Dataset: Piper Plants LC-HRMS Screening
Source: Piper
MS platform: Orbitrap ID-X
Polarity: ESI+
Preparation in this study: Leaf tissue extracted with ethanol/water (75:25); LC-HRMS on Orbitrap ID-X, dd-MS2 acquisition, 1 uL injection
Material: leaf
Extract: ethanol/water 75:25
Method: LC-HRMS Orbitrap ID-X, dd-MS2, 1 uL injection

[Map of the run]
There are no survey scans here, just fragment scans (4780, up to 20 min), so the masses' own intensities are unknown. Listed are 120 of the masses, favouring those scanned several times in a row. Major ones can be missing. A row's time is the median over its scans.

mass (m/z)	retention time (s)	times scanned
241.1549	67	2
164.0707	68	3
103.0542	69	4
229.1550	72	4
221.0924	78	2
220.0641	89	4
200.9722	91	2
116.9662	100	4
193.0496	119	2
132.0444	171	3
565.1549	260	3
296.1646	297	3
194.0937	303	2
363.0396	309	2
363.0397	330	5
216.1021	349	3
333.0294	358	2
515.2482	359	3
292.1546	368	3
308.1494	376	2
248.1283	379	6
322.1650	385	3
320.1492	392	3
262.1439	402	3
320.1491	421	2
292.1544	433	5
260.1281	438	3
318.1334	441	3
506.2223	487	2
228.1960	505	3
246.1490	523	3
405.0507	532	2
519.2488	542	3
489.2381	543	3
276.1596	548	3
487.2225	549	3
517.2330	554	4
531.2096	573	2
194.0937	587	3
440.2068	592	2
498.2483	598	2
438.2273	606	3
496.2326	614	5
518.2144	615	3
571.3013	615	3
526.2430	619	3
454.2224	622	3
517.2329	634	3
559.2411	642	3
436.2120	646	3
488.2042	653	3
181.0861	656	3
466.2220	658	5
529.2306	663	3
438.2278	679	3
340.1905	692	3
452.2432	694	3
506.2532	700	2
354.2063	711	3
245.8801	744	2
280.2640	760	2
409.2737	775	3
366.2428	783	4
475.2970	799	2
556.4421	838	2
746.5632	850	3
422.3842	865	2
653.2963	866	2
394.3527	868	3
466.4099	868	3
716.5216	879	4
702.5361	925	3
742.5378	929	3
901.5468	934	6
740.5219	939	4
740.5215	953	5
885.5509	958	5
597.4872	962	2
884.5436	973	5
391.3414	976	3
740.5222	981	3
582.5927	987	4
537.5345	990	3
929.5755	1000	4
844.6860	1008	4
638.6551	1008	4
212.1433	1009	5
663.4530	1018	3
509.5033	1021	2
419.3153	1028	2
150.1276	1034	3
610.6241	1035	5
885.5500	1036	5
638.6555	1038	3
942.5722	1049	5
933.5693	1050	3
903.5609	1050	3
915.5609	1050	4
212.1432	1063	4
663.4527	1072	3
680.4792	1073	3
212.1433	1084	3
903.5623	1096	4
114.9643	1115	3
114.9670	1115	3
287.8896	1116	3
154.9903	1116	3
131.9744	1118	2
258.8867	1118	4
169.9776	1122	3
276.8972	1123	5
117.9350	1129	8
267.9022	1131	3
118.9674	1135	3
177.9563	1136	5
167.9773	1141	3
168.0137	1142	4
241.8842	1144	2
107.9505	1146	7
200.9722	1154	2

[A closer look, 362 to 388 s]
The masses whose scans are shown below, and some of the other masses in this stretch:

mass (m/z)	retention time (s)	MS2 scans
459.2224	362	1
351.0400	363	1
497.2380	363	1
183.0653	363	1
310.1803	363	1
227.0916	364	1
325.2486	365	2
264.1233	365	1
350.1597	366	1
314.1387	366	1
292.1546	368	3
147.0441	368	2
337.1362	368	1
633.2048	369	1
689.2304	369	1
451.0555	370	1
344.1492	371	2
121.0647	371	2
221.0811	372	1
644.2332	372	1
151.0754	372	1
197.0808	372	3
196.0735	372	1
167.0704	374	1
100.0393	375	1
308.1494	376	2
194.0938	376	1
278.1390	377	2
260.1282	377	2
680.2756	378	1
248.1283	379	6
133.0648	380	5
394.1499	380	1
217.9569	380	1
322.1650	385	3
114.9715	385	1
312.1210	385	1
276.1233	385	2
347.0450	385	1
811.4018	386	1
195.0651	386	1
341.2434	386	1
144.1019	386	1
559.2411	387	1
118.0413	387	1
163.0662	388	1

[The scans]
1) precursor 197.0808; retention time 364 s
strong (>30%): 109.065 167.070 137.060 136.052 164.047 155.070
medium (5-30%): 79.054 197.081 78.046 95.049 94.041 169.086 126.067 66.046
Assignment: Likely formula C10H12O4 ([M+H]+, ion C10H13O4+).
Peaks: m/z 78.046 C6H6+• | m/z 79.054 C6H7+ (loss of C4H6O4) | m/z 94.041 C6H6O+• | m/z 95.049 C6H7O+ (loss of C4H6O3) | m/z 109.065 C7H9O+ (loss of C3H4O3) | m/z 136.052 C8H8O2+• | m/z 137.060 C8H9O2+ (loss of C2H4O2) | m/z 155.070 C8H11O3+ (loss of C2H2O) | m/z 164.047 C9H8O3+• | m/z 167.070 C9H11O3+ (loss of CH2O) | m/z 169.086 C9H13O3+ (loss of CO) | m/z 197.081 C10H13O4+ (precursor)
Possible structures for C10H12O4 [M+H]+ (probability): 2,4,6-Trimethoxybenzaldehyde, COc1cc(OC)c(C=O)c(OC)c1 0.15 | something else 0.85

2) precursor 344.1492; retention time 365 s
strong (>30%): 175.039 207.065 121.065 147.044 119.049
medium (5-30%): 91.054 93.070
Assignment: [M+H]+ of N-trans-Sinapoyltyramine (C19H21NO5); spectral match. c1cc(CCNC(=O)C=Cc2cc(OC)c(O)c(OC)c2)ccc1O.
Peaks: m/z 91.054 C7H7+ benzyl/tropylium | m/z 93.070 C7H9+ | m/z 119.049 C8H7O+ | m/z 121.065 C8H9O+ (piece *CCc1ccc(O)cc1) | m/z 147.044 C9H7O2+ coumaroyl acylium | m/z 175.039 C10H7O3+ (loss of C9H15NO2) | m/z 207.065 C11H11O4+ (piece *C(=O)C=Cc1cc(OC)c(O)c(OC)c1)

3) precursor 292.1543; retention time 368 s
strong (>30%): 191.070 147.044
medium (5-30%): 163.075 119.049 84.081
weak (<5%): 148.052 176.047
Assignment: The ion is C16H22NO4+.
Peaks: m/z 84.081 C5H10N+ | m/z 119.049 C8H7O+ (loss of C8H15NO3) | m/z 147.044 C9H7O2+ (loss of C7H15NO2) | m/z 163.075 C10H11O2+ (loss of C6H11NO2) | m/z 191.070 C11H11O3+ (loss of C5H11NO)

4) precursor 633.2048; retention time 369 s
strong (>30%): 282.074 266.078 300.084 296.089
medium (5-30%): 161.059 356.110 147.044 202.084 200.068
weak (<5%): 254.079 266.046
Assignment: Tentative formulas, best first: C31H34N2NaO11+ 0.17.

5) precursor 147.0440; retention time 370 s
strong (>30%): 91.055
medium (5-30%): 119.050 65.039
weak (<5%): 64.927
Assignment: The ion is C9H7O2+.
Peaks: m/z 65.039 C5H5+ (loss of C4H2O2) | m/z 91.055 C7H7+ (loss of C2O2) | m/z 119.050 C8H7O+ (loss of CO)

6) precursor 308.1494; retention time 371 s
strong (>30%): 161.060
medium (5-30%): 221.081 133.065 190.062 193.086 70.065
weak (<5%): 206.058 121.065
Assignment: The ion is C16H22NO5+.
Peaks: m/z 70.065 C4H8N+ | m/z 133.065 C9H9O+ (loss of C7H13NO4) | m/z 161.060 C10H9O2+ (loss of C6H13NO3) | m/z 190.062 C11H10O3+• | m/z 193.086 C11H13O3+ (loss of C5H9NO2) | m/z 221.081 C12H13O4+ (loss of C4H9NO)

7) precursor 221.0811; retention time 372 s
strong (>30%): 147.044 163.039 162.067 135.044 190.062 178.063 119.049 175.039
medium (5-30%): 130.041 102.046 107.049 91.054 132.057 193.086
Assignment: The ion is C12H13O4+.
Peaks: m/z 91.054 C7H7+ (loss of C5H6O4) | m/z 102.046 C8H6+• | m/z 107.049 C7H7O+ (loss of C5H6O3) | m/z 119.049 C8H7O+ (loss of C4H6O3) | m/z 130.041 C9H6O+• | m/z 132.057 C9H8O+• | m/z 135.044 C8H7O2+ (loss of C4H6O2) | m/z 147.044 C9H7O2+ (loss of C3H6O2) | m/z 162.067 C10H10O2+• | m/z 163.039 C9H7O3+ (loss of C3H6O) | m/z 175.039 C10H7O3+ (loss of C2H6O) | m/z 178.063 C10H10O3+• | m/z 190.062 C11H10O3+• | m/z 193.086 C11H13O3+ (loss of CO)

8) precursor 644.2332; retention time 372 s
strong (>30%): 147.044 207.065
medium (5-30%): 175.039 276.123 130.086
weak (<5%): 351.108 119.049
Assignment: The ion is C32H38NO13+.
Peaks: m/z 130.086 C6H12NO2+ | m/z 147.044 C9H7O2+ | m/z 175.039 C10H7O3+ | m/z 207.065 C11H11O4+ | m/z 276.123 C15H18NO4+

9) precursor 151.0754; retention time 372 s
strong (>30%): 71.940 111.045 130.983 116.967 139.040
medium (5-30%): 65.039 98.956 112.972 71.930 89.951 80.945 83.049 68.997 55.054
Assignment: The ion is C9H11O2+. Much of the strong signal is not assigned to this ion.

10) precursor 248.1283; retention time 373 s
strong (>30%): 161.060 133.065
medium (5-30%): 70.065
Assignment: Likely formula C14H17NO3 ([M+H]+, ion C14H18NO3+). Likely class: Cinnamic acids and derivatives.
Peaks: m/z 70.065 C4H8N+ (loss of C10H10O3) | m/z 133.065 C9H9O+ (loss of C5H9NO2) | m/z 161.060 C10H9O2+ (loss of C4H9NO)

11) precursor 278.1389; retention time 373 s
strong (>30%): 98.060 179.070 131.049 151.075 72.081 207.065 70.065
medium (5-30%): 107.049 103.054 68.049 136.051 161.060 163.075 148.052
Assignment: The ion is C15H20NO4+.
Peaks: m/z 68.049 C4H6N+ | m/z 70.065 C4H8N+ | m/z 72.081 C4H10N+ | m/z 98.060 C5H8NO+ (loss of C10H12O3) | m/z 103.054 C8H7+ (loss of C7H13NO4) | m/z 107.049 C7H7O+ (loss of C8H13NO3) | m/z 131.049 C9H7O+ (loss of C6H13NO3) | m/z 136.051 C8H8O2+• | m/z 151.075 C9H11O2+ (loss of C6H9NO2) | m/z 161.060 C10H9O2+ (loss of C5H11NO2) | m/z 163.075 C10H11O2+ (loss of C5H9NO2) | m/z 179.070 C10H11O3+ (loss of C5H9NO) | m/z 207.065 C11H11O4+ (loss of C4H9N)

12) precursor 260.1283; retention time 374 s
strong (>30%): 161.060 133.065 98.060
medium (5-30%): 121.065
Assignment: Likely formula C15H17NO3 ([M+H]+, ion C15H18NO3+).
Peaks: m/z 98.060 C5H8NO+ (loss of C10H10O2) | m/z 121.065 C8H9O+ (loss of C7H9NO2) | m/z 133.065 C9H9O+ (loss of C6H9NO2) | m/z 161.060 C10H9O2+ (loss of C5H9NO)

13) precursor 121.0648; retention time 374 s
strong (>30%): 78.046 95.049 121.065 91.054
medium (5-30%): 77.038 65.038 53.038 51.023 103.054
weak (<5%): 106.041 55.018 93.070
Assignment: The ion is C8H9O+.
Peaks: m/z 51.023 C4H3+ (loss of C4H6O) | m/z 53.038 C4H5+ (loss of C4H4O) | m/z 65.038 C5H5+ (loss of C3H4O) | m/z 77.038 C6H5+ (loss of C2H4O) | m/z 78.046 C6H6+• | m/z 91.054 C7H7+ (loss of CH2O) | m/z 95.049 C6H7O+ (loss of C2H2) | m/z 103.054 C8H7+ (loss of H2O) | m/z 121.065 C8H9O+ (precursor)

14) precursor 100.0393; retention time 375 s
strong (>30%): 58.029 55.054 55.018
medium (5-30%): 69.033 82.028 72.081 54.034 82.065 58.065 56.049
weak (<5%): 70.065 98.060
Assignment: Likely formula C4H5NO2 ([M+H]+, ion C4H6NO2+).
Peaks: m/z 54.034 C3H4N+ (loss of CH2O2) | m/z 55.018 C3H3O+ (loss of CH3NO) | m/z 56.049 C3H6N+ (loss of CO2) | m/z 58.029 C2H4NO+ (loss of C2H2O) | m/z 82.028 C4H4NO+ (loss of H2O)
Possible structures for C4H5NO2 [M+H]+ (probability): Succinimide, O=C1CCC(=O)N1 0.17 | 5-iminooxolan-2-one, N=C1CCC(=O)O1 0.17 | tetramic acid, O=C1CC(O)=CN1 0.06 | 2-methyl-3-oxoprop-2-enamide, CC(=C=O)C(N)=O 0.03 | something else 0.57

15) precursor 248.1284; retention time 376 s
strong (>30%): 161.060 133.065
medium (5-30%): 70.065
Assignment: Likely formula C14H17NO3 ([M+H]+, ion C14H18NO3+). Likely class: Cinnamic acids and derivatives.
Peaks: m/z 70.065 C4H8N+ (loss of C10H10O3) | m/z 133.065 C9H9O+ (loss of C5H9NO2) | m/z 161.060 C10H9O2+ (loss of C4H9NO)

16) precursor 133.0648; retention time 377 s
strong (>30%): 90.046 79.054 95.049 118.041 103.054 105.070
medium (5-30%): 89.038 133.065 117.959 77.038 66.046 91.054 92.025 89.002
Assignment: The ion is C9H9O+. Likely class: Phenol ethers. Possibly formed in the source.
Peaks: m/z 77.038 C6H5+ (loss of C3H4O) | m/z 79.054 C6H7+ (loss of C3H2O) | m/z 89.038 C7H5+ (loss of C2H4O) | m/z 90.046 C7H6+• | m/z 91.054 C7H7+ (loss of C2H2O) | m/z 92.025 C6H4O+• | m/z 95.049 C6H7O+ (loss of C3H2) | m/z 103.054 C8H7+ (loss of CH2O) | m/z 105.070 C8H9+ (loss of CO) | m/z 118.041 C8H6O+• | m/z 133.065 C9H9O+ (precursor)

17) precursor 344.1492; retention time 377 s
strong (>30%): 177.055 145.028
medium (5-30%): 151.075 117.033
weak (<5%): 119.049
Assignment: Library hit: n-feruloyl-3-methoxytyramine; C19H21NO5; [M+H]+; COc1cc(C=CC(O)=NCCc2ccc(O)c(OC)c2)ccc1O.
Peaks: m/z 117.033 C8H5O+ | m/z 119.049 C8H7O+ | m/z 145.028 C9H5O2+ (loss of C10H17NO3) | m/z 151.075 C9H11O2+ (loss of C10H11NO3) | m/z 177.055 C10H9O3+ (loss of C9H13NO2)

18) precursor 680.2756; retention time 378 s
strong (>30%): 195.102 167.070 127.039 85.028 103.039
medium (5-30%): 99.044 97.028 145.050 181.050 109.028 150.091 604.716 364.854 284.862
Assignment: Tentative formulas, best first: C29H46NO17+ 0.83. Top candidate: [M+NH4]+ of C29H42O17. Assuming C29H46NO17+: assigned product ions: 195.102 C11H15O3+, 181.050 C9H9O4+, 167.070 C9H11O3+, 150.091 C9H12NO+, 145.050 C6H9O4+, 127.039 C6H7O3+, 109.028 C6H5O2+, 103.039 C4H7O3+, 99.044 C5H7O2+, 97.028 C5H5O2+, 85.028 C4H5O2+.

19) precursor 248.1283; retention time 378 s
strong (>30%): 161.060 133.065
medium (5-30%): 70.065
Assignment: The ion is C14H18NO3+. Possibly formed in the source.
Peaks: m/z 70.065 C4H8N+ (loss of C10H10O3) | m/z 133.065 C9H9O+ (loss of C5H9NO2) | m/z 161.060 C10H9O2+ (loss of C4H9NO)

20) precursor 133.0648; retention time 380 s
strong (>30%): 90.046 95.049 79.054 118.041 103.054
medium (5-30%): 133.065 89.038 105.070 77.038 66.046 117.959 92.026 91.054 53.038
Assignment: The ion is C9H9O+. Possibly formed in the source.
Peaks: m/z 53.038 C4H5+ (loss of C5H4O) | m/z 77.038 C6H5+ (loss of C3H4O) | m/z 79.054 C6H7+ (loss of C3H2O) | m/z 89.038 C7H5+ (loss of C2H4O) | m/z 90.046 C7H6+• | m/z 91.054 C7H7+ (loss of C2H2O) | m/z 92.026 C6H4O+• | m/z 95.049 C6H7O+ (loss of C3H2) | m/z 103.054 C8H7+ (loss of CH2O) | m/z 105.070 C8H9+ (loss of CO) | m/z 118.041 C8H6O+• | m/z 133.065 C9H9O+ (precursor)

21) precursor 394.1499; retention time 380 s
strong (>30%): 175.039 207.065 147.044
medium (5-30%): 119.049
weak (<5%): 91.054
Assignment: The ion is C19H24NO8+.
Peaks: m/z 91.054 C7H7+ | m/z 119.049 C8H7O+ | m/z 147.044 C9H7O2+ | m/z 175.039 C10H7O3+ | m/z 207.065 C11H11O4+ (loss of C8H13NO4)

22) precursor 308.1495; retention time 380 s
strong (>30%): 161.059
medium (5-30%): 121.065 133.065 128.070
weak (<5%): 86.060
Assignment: The ion is C16H22NO5+.
Peaks: m/z 86.060 C4H8NO+ | m/z 121.065 C8H9O+ (loss of C8H13NO4) | m/z 128.070 C6H10NO2+ (loss of C10H12O3) | m/z 133.065 C9H9O+ (loss of C7H13NO4) | m/z 161.059 C10H9O2+ (loss of C6H13NO3)

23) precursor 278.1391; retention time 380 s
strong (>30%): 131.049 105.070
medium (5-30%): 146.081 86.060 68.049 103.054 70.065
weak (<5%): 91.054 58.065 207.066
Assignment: Likely formula C15H19NO4 ([M+H]+, ion C15H20NO4+).
Peaks: m/z 68.049 C4H6N+ | m/z 70.065 C4H8N+ | m/z 86.060 C4H8NO+ (loss of C11H12O3) | m/z 103.054 C8H7+ (loss of C7H13NO4) | m/z 105.070 C8H9+ (loss of C7H11NO4) | m/z 131.049 C9H7O+ (loss of C6H13NO3) | m/z 146.081 C6H12NO3+ (loss of C9H8O)

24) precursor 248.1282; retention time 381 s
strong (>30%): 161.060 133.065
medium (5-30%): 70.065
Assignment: The ion is C14H18NO3+. Possibly formed in the source.
Peaks: m/z 70.065 C4H8N+ (loss of C10H10O3) | m/z 133.065 C9H9O+ (loss of C5H9NO2) | m/z 161.060 C10H9O2+ (loss of C4H9NO)

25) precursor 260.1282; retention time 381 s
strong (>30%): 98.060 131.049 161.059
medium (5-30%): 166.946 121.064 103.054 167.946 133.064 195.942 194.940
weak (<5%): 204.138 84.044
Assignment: [M+H]+ of C15H17NO3; best candidate, uncertain: O=C(N1CCCC1)C1(c2ccc3c(c2)OCO3)CC1.
Peaks: m/z 98.060 C5H8NO+ (loss of C10H10O2) | m/z 103.054 C8H7+ (loss of C7H11NO3) | m/z 121.064 C8H9O+ (loss of C7H9NO2) | m/z 131.049 C9H7O+ (loss of C6H11NO2) | m/z 133.064 C9H9O+ (loss of C6H9NO2) | m/z 161.059 C10H9O2+ (loss of C5H9NO) | m/z 204.138 C13H18NO+ (loss of C2O2)
Possible structures for C15H17NO3 [M+H]+ (probability): O=C(N1CCCC1)C1(c2ccc3c(c2)OCO3)CC1 0.63 | something else 0.37

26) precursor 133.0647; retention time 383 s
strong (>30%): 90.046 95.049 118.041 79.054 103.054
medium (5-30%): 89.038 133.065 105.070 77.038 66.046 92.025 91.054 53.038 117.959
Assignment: The ion is C9H9O+. Possibly formed in the source.
Peaks: m/z 53.038 C4H5+ (loss of C5H4O) | m/z 77.038 C6H5+ (loss of C3H4O) | m/z 79.054 C6H7+ (loss of C3H2O) | m/z 89.038 C7H5+ (loss of C2H4O) | m/z 90.046 C7H6+• | m/z 91.054 C7H7+ (loss of C2H2O) | m/z 95.049 C6H7O+ (loss of C3H2) | m/z 103.054 C8H7+ (loss of CH2O) | m/z 105.070 C8H9+ (loss of CO) | m/z 118.041 C8H6O+• | m/z 133.065 C9H9O+ (precursor)

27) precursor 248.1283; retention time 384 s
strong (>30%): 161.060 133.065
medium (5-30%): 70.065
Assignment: The ion is C14H18NO3+. Likely class: Cinnamic acids and derivatives. Possibly formed in the source.
Peaks: m/z 70.065 C4H8N+ (loss of C10H10O3) | m/z 133.065 C9H9O+ (loss of C5H9NO2) | m/z 161.060 C10H9O2+ (loss of C4H9NO)

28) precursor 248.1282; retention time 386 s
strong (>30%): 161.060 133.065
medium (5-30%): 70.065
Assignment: The ion is C14H18NO3+.
Peaks: m/z 70.065 C4H8N+ (loss of C10H10O3) | m/z 133.065 C9H9O+ (loss of C5H9NO2) | m/z 161.060 C10H9O2+ (loss of C4H9NO)

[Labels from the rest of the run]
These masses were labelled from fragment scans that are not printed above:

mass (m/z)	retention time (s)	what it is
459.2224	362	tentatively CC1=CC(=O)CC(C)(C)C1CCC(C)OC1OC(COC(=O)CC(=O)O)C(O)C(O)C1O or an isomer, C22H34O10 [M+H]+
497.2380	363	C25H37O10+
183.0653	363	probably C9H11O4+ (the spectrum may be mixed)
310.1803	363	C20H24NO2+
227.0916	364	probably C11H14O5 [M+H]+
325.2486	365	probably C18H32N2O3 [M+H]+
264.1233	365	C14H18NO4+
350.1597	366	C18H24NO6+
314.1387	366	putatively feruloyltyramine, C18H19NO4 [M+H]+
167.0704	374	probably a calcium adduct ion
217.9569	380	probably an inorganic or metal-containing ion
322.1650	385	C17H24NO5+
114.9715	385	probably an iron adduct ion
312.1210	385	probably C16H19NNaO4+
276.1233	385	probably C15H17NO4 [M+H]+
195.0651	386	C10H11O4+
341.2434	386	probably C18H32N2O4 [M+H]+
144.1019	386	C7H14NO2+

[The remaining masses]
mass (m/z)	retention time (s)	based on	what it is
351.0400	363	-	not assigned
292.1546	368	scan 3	C16H22NO4+
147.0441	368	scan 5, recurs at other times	C9H7O2+ (perhaps background, or a peak's tail)
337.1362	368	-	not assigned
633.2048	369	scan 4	not assigned
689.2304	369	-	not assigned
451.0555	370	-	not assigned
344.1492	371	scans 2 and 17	putatively N-trans-Sinapoyltyramine, C19H21NO5 [M+H]+
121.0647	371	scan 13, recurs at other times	C8H9O+ (perhaps background, or a peak's tail)
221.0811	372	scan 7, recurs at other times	C12H13O4+ (perhaps background, or a peak's tail)
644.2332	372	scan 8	C32H38NO13+
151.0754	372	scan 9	probably C9H11O2+ (the spectrum may be mixed)
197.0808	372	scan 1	probably C10H12O4 [M+H]+
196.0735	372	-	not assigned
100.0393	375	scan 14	probably C4H5NO2 [M+H]+
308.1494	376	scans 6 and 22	C16H22NO5+
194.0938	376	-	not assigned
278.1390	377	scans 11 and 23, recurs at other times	probably C15H19NO4 [M+H]+ (perhaps background, or a peak's tail)
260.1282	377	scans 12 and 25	tentatively O=C(N1CCCC1)C1(c2ccc3c(c2)OCO3)CC1, C15H17NO3 [M+H]+
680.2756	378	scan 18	not assigned
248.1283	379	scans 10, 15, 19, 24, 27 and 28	probably C14H17NO3 [M+H]+
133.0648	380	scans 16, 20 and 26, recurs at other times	C9H9O+ (perhaps background, or a peak's tail)
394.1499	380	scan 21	C19H24NO8+
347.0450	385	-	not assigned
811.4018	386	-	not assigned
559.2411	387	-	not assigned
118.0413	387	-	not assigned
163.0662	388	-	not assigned